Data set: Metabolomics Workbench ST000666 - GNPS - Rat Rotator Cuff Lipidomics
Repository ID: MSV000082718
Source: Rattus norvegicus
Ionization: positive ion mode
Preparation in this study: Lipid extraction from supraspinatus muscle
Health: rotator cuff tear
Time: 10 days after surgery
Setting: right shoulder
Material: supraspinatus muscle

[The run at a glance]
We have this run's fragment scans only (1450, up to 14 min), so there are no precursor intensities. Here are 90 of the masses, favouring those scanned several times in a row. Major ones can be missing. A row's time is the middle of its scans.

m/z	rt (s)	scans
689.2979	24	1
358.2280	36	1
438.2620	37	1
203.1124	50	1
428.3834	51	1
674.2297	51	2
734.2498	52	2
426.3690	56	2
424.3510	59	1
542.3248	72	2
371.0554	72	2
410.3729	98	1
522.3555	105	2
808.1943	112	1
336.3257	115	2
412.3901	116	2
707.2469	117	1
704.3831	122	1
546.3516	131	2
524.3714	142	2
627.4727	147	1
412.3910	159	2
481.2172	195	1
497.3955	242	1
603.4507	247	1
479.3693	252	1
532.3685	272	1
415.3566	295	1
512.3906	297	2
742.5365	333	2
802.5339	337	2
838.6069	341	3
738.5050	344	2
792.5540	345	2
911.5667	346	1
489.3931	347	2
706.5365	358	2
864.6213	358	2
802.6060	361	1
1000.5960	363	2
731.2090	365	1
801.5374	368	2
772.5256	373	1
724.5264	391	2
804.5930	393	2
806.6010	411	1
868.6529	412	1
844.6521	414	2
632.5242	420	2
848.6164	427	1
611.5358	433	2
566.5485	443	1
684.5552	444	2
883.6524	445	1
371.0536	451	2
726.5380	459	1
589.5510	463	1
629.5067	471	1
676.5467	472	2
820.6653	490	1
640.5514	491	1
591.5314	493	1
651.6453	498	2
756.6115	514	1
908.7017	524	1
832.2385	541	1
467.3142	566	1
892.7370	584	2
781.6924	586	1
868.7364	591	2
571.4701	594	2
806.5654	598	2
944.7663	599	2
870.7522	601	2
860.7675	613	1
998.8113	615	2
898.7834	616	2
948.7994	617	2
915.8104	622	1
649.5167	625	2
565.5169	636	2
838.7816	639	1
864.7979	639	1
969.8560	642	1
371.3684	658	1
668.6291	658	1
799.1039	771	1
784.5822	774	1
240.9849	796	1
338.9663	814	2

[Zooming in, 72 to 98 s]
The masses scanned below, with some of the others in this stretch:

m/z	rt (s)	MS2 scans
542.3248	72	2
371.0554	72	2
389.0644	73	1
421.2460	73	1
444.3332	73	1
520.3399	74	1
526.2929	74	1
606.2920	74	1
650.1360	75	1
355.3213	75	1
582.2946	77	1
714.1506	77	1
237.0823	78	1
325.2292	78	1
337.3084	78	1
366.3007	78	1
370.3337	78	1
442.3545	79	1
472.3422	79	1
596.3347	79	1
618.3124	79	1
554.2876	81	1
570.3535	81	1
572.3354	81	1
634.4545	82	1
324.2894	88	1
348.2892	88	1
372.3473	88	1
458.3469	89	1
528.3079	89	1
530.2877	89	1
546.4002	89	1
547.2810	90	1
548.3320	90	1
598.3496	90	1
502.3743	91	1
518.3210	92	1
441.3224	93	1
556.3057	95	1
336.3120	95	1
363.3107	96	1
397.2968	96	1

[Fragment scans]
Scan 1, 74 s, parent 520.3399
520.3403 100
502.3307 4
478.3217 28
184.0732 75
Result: Likely the lipid LPC 18:2 (C26H50NO7P, [M+H]+).
Peaks:
184.0732 = C5H15NO4P+
502.3307 = C26H49NO6P+ (loss of H2O)
520.3403 = precursor

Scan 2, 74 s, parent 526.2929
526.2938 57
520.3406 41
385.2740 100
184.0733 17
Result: Composition C27H45NO7P+; not identified further.
Peaks:
184.0733 = C5H15NO4P+
385.2740 = C25H37O3+
526.2938 = precursor

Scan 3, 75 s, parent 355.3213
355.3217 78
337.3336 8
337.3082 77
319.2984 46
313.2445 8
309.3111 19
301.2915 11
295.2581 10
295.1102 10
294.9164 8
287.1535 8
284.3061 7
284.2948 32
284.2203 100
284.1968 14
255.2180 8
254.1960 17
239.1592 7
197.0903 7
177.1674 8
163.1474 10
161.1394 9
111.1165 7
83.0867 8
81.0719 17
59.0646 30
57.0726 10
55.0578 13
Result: Ion formula probably C22H43O3+. This scan alone may not settle the call.

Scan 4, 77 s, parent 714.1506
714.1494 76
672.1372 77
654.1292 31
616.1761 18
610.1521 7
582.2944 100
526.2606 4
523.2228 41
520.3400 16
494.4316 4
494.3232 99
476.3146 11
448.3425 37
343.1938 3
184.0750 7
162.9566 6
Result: Mass differences fit C2H4O2 to 654.1292, H3PO4 to 616.1761.

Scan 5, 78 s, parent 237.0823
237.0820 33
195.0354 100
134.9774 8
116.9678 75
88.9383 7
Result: Reads as inorganic or metal-containing ion.

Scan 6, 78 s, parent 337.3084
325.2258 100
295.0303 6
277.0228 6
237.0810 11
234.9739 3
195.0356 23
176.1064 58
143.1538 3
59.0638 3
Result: Ion formula probably C22H41O2+. May be an in-source fragment. Much of the strong signal is not assigned to this ion.

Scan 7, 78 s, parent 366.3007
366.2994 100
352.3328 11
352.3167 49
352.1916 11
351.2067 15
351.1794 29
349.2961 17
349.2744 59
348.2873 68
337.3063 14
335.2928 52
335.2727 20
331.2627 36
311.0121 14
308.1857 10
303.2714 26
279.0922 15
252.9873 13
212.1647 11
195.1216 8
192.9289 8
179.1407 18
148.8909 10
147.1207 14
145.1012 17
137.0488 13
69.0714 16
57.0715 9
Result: Ion formula probably C22H40NO3+.

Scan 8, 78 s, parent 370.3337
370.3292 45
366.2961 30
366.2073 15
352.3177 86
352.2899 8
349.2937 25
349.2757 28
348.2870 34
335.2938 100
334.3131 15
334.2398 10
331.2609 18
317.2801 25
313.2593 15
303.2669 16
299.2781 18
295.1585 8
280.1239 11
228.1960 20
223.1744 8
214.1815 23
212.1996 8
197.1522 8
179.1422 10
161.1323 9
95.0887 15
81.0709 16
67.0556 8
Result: Mass differences fit 2 H2O to 334.3131. Small ions: 161.1323 C12H17+, 81.0709 C6H9+.

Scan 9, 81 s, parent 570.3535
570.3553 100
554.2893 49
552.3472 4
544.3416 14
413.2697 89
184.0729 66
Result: Ion formula probably C30H53NO7P+. This scan alone may not settle the call.
Peaks:
184.0729 = C5H15NO4P+
413.2697 = C22H40NO4P+•
544.3416 = C28H51NO7P+ (loss of C2H2)
552.3472 = C30H51NO6P+ (loss of H2O)
570.3553 = precursor

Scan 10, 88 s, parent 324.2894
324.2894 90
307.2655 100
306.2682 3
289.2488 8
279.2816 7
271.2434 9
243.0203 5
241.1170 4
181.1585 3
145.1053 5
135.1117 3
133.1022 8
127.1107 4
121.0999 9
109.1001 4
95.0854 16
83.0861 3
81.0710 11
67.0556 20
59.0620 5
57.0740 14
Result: Ion formula probably C20H38NO2+. This scan alone may not settle the call.

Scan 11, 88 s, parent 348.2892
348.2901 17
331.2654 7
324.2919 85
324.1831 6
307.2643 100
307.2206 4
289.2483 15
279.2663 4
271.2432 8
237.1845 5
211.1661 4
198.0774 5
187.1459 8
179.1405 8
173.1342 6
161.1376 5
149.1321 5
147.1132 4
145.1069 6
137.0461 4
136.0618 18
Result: Ion formula probably C22H38NO2+.

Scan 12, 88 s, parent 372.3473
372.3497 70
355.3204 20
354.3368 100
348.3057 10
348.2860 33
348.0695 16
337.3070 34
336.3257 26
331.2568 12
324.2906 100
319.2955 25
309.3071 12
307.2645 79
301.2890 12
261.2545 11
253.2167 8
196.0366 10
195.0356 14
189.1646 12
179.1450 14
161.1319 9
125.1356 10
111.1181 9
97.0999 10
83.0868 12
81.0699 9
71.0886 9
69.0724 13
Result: Composition C22H46NO3+; not identified further.

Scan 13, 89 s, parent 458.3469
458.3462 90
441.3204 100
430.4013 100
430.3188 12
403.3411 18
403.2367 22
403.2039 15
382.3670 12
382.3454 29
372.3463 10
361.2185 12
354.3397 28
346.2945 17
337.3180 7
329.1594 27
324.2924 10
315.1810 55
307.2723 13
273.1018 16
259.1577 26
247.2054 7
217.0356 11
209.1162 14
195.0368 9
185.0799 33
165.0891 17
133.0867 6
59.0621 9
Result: Composition C25H48NO6+; not identified further. This scan alone may not settle the call.

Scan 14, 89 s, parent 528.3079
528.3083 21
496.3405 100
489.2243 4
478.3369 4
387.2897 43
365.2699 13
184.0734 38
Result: Composition C27H47NO7P+; not identified further.

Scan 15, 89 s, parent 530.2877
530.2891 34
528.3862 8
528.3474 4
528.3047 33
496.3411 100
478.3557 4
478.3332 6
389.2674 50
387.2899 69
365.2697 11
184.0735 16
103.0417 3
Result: Ion formula probably C26H45NO8P+. This scan alone may not settle the call.
Peaks:
184.0735 = C5H15NO4P+
365.2697 = C22H37O4+
387.2899 = C25H39O3+
389.2674 = C24H37O4+
530.2891 = precursor

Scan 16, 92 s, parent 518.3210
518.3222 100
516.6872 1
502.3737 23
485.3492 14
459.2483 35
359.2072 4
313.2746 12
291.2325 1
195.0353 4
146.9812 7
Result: Tentatively the lipid LPC 16:0 (C24H50NO7P, [M+Na]+).
Peaks:
146.9812 = C2H5NaO4P+
313.2746 = C19H37O3+
459.2483 = C21H41NaO7P+ (loss of C3H9N)
518.3222 = precursor

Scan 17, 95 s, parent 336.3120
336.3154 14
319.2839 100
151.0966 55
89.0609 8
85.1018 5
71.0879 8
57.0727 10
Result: [M+NH4]+ of C18H38O4; a weak lead is Triethylene Glycol Monododecyl Ether, CCCCCCCCCCCCOCCOCCOCCO or something close to it.
Peaks:
85.1018 = C6H13+
151.0966 = C6H15O4+
319.2839 = C18H39O4+ (loss of NH3)

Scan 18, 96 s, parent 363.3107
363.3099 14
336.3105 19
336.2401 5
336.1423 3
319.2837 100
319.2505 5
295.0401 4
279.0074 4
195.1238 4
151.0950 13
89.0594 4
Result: Ion formula probably C20H43O5+. May be an in-source fragment.
Peaks:
319.2837 = C18H39O4+ (loss of C2H4O)
363.3099 = precursor

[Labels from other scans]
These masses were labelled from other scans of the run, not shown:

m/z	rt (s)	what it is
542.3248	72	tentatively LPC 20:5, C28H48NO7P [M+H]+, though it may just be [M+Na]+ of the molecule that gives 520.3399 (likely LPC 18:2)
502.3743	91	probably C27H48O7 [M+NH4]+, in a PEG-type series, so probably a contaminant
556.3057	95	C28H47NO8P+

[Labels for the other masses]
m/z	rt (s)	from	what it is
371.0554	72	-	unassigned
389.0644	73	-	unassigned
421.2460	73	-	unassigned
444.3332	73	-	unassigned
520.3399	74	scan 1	likely LPC 18:2, C26H50NO7P [M+H]+
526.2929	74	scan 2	C27H45NO7P+
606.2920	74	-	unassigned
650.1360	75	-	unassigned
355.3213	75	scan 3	tentatively C22H43O3+
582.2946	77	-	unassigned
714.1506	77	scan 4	unassigned
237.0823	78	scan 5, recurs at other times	probably an inorganic or metal-containing ion (perhaps background, or a peak's tail)
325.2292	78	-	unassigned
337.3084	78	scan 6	tentatively C22H41O2+ (the spectrum may be mixed)
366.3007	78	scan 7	tentatively C22H40NO3+
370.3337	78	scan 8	unassigned
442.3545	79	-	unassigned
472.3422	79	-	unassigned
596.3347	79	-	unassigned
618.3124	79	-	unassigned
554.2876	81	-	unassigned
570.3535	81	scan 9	tentatively C30H53NO7P+
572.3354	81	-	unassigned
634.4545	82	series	likely a PEG-type polymer or detergent, in a series with steps of C2H4O
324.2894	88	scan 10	tentatively C20H38NO2+
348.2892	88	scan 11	tentatively C22H38NO2+
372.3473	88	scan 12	probably C22H46NO3+
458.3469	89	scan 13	probably C25H48NO6+, in a PEG-type series, so probably a contaminant
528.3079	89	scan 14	probably C27H47NO7P+
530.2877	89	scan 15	tentatively C26H45NO8P+
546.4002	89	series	likely a PEG-type polymer or detergent, in a series with steps of C2H4O
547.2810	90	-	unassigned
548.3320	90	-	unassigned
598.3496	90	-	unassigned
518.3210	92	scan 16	tentatively LPC 16:0, C24H50NO7P [M+Na]+
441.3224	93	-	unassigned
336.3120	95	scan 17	tentatively Triethylene Glycol Monododecyl Ether or an isomer, C18H38O4 [M+NH4]+, usually a lab contaminant
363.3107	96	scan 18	tentatively C20H43O5+
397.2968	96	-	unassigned